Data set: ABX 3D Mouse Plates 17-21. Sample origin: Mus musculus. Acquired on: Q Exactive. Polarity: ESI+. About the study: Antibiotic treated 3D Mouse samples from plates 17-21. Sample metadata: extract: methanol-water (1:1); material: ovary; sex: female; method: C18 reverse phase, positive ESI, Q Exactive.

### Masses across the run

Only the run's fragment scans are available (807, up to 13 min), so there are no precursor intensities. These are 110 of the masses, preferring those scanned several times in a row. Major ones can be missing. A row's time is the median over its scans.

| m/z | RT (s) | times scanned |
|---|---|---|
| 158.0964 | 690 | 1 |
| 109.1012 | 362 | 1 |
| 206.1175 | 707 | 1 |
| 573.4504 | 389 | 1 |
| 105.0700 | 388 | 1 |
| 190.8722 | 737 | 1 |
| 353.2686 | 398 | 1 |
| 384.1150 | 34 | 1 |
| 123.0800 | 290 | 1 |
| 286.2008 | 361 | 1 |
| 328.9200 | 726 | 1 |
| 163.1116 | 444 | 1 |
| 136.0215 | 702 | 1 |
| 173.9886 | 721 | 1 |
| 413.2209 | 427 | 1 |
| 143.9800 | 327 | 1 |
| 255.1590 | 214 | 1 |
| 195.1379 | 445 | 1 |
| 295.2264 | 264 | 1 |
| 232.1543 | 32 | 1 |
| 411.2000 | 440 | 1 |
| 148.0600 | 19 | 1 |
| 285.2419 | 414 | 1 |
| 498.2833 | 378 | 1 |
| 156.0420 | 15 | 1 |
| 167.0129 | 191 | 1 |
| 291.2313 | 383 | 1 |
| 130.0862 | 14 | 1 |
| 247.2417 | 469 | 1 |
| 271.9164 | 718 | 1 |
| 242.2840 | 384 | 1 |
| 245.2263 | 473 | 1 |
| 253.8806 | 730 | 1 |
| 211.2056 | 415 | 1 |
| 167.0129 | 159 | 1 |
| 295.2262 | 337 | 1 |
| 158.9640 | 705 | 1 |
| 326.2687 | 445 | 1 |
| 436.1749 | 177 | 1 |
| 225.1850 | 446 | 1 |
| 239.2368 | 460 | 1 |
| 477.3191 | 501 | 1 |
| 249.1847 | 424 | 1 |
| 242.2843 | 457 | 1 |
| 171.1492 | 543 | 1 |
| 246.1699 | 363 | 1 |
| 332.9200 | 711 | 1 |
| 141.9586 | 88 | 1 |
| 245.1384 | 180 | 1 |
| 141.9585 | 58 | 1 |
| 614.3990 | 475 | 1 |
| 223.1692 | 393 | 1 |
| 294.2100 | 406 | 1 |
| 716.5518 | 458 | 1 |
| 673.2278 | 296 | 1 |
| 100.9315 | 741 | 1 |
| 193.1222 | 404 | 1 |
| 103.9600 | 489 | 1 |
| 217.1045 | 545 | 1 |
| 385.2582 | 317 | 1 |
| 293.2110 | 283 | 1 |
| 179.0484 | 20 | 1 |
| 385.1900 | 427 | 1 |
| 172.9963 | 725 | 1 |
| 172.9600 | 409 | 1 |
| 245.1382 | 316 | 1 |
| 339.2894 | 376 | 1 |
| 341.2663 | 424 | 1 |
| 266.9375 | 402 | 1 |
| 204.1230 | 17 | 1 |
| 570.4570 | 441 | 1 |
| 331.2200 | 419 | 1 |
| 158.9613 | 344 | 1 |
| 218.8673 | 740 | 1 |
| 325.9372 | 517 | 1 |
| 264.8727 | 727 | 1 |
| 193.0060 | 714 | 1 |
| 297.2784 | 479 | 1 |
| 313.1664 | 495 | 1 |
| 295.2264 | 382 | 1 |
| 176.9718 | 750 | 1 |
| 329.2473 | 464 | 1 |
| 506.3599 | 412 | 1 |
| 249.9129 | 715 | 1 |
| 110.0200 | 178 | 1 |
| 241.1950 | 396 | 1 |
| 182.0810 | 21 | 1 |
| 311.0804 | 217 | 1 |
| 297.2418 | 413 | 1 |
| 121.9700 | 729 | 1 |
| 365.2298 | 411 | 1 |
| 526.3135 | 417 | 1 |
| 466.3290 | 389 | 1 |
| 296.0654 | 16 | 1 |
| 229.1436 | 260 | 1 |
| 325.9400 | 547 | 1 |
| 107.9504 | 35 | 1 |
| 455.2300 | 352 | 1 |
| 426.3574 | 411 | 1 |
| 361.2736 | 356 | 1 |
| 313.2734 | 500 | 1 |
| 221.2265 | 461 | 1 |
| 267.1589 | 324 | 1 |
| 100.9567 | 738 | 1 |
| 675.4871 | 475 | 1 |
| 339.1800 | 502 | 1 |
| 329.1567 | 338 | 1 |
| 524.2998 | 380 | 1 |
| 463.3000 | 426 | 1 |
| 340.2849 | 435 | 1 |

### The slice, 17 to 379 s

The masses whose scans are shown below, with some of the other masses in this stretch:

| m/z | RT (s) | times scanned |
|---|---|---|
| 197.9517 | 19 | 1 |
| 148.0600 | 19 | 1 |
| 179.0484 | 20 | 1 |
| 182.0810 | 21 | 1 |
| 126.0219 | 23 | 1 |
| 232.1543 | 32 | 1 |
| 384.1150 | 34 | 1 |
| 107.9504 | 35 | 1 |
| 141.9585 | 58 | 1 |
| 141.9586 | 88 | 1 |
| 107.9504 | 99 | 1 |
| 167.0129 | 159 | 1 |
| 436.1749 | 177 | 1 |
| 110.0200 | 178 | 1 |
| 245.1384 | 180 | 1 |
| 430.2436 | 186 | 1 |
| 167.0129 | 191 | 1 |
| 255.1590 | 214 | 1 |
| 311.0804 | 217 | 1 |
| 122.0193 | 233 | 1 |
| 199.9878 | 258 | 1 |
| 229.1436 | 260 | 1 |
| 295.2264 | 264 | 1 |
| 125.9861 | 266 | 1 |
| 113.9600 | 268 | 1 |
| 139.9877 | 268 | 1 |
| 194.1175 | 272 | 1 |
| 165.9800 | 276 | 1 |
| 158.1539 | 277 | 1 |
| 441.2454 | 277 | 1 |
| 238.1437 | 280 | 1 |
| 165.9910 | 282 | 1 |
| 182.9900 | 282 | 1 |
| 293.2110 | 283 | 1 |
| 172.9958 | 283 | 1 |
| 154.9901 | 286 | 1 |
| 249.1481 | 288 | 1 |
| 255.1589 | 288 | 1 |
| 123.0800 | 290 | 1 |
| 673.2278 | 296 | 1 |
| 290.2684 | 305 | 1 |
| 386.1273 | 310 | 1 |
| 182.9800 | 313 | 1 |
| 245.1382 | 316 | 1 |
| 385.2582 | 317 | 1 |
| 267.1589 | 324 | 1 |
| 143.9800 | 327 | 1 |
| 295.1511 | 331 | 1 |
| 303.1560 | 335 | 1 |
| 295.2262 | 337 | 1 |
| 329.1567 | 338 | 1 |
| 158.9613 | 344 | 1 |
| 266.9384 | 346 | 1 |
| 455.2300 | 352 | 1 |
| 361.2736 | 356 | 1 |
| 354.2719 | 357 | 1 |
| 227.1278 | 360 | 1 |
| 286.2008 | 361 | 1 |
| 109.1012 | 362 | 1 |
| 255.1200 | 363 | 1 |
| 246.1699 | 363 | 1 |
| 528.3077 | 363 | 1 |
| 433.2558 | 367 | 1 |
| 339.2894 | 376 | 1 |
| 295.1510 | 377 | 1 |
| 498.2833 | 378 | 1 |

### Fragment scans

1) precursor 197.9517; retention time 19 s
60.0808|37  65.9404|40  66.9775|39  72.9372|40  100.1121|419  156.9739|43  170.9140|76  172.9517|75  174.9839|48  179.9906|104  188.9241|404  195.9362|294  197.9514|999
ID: Likely inorganic or metal-containing ion.

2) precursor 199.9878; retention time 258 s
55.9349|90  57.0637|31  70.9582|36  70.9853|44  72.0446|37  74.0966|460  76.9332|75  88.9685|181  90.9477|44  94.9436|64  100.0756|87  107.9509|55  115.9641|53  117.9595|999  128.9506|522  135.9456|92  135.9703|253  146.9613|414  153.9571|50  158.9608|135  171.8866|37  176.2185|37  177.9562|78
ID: Likely inorganic or metal-containing ion.

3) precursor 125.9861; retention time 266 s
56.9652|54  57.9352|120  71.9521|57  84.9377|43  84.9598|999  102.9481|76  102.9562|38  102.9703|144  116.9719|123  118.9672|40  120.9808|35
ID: Likely inorganic or metal-containing ion.

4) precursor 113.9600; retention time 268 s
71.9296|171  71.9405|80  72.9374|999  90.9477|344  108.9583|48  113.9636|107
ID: Likely inorganic or metal-containing ion.

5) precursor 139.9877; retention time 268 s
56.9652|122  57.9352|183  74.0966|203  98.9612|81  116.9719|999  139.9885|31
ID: Likely inorganic or metal-containing ion.

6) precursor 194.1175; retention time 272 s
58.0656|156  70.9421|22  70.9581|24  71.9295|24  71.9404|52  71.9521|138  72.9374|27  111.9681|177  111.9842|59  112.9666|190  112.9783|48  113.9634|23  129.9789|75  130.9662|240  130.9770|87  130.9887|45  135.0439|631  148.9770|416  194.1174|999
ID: [M]+ of C11H16NO2; best candidate, uncertain: (4-carboxyphenyl)methyl-trimethylazanium, C[N+](C)(C)Cc1ccc(C(=O)O)cc1.

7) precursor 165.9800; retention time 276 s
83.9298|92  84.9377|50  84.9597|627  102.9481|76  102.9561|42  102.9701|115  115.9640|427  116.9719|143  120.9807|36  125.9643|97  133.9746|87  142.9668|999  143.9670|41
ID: Likely inorganic or metal-containing ion.

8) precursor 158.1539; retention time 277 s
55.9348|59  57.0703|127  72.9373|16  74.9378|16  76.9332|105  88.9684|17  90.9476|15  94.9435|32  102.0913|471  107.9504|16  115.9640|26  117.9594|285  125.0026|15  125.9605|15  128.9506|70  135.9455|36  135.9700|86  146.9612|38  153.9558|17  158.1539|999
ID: C9H20NO+; most likely C9H19NO as [M+H]+. No structure assigned.

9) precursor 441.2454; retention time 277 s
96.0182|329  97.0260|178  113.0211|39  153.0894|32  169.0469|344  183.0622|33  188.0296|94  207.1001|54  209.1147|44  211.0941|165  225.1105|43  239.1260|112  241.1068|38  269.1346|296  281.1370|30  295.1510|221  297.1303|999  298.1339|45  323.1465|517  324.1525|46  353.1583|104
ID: C21H38NaO8+; most likely C21H38O8 as [M+Na]+. No structure assigned.
Peak assignments:
  97.0260 C3H6NaO2+
  169.0469 C6H10NaO4+
  207.1001 C10H16NaO3+
  209.1147 C10H18NaO3+
  211.0941 C9H16NaO4+
  225.1105 C10H18NaO4+
  239.1260 C11H20NaO4+
  295.1510 C14H24NaO5+ (C7H14O3 lost)
  297.1303 C13H22NaO6+ (C8H16O2 lost)
  323.1465 C15H24NaO6+ (C6H14O2 lost)
  353.1583 C16H26NaO7+ (C5H12O lost)

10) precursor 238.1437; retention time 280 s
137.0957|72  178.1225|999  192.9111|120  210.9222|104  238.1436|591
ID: C13H20NO3+; most likely C13H19NO3 as [M+H]+. No structure assigned.
Peak assignments:
  137.0957 C9H13O+ (C4H7NO2 lost)
  178.1225 C11H16NO+ (C2H4O2 lost)
  238.1436 precursor

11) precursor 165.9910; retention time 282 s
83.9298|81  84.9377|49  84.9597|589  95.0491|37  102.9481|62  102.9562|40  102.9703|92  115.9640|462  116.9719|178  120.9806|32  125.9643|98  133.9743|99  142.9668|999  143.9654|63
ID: Likely inorganic or metal-containing ion.

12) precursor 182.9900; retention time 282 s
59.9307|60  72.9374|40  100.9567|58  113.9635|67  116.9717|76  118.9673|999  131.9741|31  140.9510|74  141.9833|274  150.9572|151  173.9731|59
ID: Likely inorganic or metal-containing ion.

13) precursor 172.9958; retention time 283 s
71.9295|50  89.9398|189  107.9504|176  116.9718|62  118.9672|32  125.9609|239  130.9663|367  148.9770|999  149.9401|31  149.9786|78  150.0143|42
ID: Likely inorganic or metal-containing ion.

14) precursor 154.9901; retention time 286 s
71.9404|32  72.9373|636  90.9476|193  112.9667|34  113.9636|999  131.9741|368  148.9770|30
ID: Likely inorganic or metal-containing ion.

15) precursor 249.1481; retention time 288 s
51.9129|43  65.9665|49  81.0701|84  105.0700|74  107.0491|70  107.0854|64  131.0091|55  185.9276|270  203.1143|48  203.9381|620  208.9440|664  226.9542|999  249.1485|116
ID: Composition C15H21O3+; not identified further. A better scan would help confirm this. Some main peaks are unassigned, so the spectrum may be mixed.

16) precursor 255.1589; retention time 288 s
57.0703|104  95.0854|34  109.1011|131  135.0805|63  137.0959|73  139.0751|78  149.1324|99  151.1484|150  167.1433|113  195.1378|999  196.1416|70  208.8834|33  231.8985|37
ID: C14H23O4+; most likely C14H22O4 as [M+H]+. No structure assigned.
Peak assignments:
  57.0703 C4H9+ (C10H14O4 lost)
  109.1011 C8H13+ (C6H10O4 lost)
  135.0805 C9H11O+ (C5H12O3 lost)
  137.0959 C9H13O+ (C5H10O3 lost)
  139.0751 C8H11O2+ (C6H12O2 lost)
  149.1324 C11H17+ (C3H6O4 lost)
  151.1484 C11H19+ (C3H4O4 lost)
  167.1433 C11H19O+ (C3H4O3 lost)
  195.1378 C12H19O2+ (C2H4O2 lost)

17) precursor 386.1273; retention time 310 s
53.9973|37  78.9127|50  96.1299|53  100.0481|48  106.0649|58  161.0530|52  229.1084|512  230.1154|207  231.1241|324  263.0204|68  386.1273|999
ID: C18H20N5O3S+; most likely C18H19N5O3S as [M+H]+. No structure assigned.
Candidates for C18H19N5O3S [M+H]+, with the chance of each:
  Nc1ccc(S(=O)(=O)Nc2nc3ccccc3nc2N2CCOCC2)cc1, p=0.30
  other, p=0.70
Peak assignments:
  53.9973 C2NO+
  106.0649 C7H8N+
  229.1084 C12H13N4O+ (C6H7NO2S lost)
  230.1154 C12H14N4O+•
  231.1241 C12H15N4O+ (C6H5NO2S lost)
  386.1273 precursor

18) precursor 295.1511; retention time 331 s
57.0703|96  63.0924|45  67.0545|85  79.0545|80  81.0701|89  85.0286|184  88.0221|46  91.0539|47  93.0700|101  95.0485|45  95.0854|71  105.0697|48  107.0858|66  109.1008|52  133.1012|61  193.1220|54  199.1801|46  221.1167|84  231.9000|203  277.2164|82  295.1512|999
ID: Small ions: 133.1012 C10H13+, 109.1008 C8H13+, 107.0858 C8H11+, 105.0697 C8H9+, 95.0854 C7H11+, 93.0700 C7H9+, 91.0539 C7H7+, 85.0286 C4H5O2+, 81.0701 C6H9+, 79.0545 C6H7+, 67.0545 C5H7+, 57.0703 C4H9+. Formula: undetermined. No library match.

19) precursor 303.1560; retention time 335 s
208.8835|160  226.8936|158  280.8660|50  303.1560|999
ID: Composition C16H24NaO4+; not identified further. This ion alone may not settle the call.

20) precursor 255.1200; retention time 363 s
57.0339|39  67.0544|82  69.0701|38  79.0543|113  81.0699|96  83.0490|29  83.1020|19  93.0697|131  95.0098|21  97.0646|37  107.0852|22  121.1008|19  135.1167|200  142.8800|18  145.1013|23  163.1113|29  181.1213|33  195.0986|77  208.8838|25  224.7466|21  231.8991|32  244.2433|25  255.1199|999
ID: Best ion formula, uncertain: C11H20NaO5+. This ion alone may not settle the call.
Peak assignments:
  57.0339 C3H5O+ (C8H15NaO4 lost)
  67.0544 C5H7+ (C6H13NaO5 lost)
  69.0701 C5H9+ (C6H11NaO5 lost)
  79.0543 C6H7+
  81.0699 C6H9+ (C5H11NaO5 lost)
  83.0490 C5H7O+ (C6H13NaO4 lost)
  93.0697 C7H9+
  95.0098 C3H4NaO2+ (C8H16O3 lost)
  97.0646 C6H9O+ (C5H11NaO4 lost)
  107.0852 C8H11+
  121.1008 C9H13+
  135.1167 C10H15+
  163.1113 C11H15O+
  181.1213 C11H17O2+
  195.0986 C9H16NaO3+ (C2H4O2 lost)
  255.1199 precursor

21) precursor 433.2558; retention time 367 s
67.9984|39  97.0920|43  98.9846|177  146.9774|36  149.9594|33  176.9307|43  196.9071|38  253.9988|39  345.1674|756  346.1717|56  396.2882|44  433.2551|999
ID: Best ion formula, uncertain: C23H38NaO6+.
Peak assignments:
  345.1674 C18H26NaO5+ (C5H12O lost)
  433.2551 precursor

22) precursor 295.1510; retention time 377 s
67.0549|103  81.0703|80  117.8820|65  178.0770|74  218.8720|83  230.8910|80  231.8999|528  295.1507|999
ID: Best ion formula, uncertain: C14H24NaO5+. This ion alone may not settle the call.

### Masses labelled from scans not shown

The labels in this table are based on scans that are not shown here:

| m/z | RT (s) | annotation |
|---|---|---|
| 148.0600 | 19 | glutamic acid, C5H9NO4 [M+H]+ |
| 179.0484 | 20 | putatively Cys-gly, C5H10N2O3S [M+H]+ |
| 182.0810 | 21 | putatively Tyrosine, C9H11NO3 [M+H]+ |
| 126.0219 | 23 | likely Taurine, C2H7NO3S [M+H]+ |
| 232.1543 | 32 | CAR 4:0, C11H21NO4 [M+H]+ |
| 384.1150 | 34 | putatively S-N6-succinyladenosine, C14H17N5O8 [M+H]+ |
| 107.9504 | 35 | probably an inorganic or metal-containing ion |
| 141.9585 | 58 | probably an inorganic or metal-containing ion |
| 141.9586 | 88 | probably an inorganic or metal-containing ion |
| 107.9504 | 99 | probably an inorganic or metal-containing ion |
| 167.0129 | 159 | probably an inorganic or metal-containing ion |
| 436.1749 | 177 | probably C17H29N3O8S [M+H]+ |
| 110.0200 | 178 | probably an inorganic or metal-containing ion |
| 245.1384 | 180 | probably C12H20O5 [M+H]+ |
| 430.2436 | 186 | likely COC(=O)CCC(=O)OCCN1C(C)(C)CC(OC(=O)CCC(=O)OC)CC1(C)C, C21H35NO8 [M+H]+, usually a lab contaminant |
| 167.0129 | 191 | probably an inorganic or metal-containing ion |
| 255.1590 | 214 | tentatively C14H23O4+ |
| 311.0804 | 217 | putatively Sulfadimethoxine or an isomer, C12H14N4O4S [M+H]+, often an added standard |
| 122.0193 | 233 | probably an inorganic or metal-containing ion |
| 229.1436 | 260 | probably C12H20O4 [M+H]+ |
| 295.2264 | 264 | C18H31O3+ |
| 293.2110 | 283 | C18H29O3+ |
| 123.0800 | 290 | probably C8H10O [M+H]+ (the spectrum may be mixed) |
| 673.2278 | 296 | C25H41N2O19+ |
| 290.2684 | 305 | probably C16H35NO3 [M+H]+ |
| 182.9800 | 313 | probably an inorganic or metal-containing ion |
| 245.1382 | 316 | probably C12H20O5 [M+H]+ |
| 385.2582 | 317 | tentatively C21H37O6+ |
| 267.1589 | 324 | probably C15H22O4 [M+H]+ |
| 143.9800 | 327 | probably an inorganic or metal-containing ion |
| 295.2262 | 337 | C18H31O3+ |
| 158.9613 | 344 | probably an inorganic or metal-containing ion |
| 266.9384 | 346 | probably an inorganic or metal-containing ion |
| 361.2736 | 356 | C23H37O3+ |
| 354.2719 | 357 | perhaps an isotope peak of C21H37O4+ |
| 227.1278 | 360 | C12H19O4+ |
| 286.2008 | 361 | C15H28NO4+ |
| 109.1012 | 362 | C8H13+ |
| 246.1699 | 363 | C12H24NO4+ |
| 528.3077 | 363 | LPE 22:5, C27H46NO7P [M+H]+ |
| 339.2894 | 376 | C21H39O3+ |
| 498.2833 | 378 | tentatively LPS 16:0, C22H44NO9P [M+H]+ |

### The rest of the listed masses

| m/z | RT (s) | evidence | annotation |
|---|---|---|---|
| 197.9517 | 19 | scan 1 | probably an inorganic or metal-containing ion |
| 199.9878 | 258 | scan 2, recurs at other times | probably an inorganic or metal-containing ion (perhaps background, or a peak's tail) |
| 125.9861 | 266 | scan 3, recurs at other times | probably an inorganic or metal-containing ion (perhaps background, or a peak's tail) |
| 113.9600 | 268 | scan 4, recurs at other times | probably an inorganic or metal-containing ion (perhaps background, or a peak's tail) |
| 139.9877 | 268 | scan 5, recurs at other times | probably an inorganic or metal-containing ion (perhaps background, or a peak's tail) |
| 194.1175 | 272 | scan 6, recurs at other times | tentatively (4-carboxyphenyl)methyl-trimethylazanium, C11H16NO2 [M]+, usually a lab contaminant (perhaps background, or a peak's tail) |
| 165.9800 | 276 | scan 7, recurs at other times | probably an inorganic or metal-containing ion (perhaps background, or a peak's tail) |
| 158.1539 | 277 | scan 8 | probably C9H19NO [M+H]+ |
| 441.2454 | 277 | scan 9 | probably C21H38O8 [M+Na]+ |
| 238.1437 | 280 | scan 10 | probably C13H19NO3 [M+H]+ |
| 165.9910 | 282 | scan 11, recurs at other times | probably an inorganic or metal-containing ion (perhaps background, or a peak's tail) |
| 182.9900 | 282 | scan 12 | probably an inorganic or metal-containing ion |
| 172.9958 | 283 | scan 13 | probably an inorganic or metal-containing ion |
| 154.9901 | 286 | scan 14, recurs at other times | probably an inorganic or metal-containing ion (perhaps background, or a peak's tail) |
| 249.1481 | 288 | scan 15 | probably C15H21O3+ (the spectrum may be mixed) |
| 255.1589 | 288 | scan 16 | probably C14H22O4 [M+H]+ |
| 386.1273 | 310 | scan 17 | probably C18H19N5O3S [M+H]+ |
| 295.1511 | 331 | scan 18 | not assigned |
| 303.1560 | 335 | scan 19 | probably C16H24NaO4+ |
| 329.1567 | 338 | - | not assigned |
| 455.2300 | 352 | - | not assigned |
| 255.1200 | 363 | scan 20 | tentatively C11H20NaO5+ |
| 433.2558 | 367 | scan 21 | tentatively C23H38NaO6+ |
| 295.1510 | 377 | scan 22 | tentatively C14H24NaO5+ |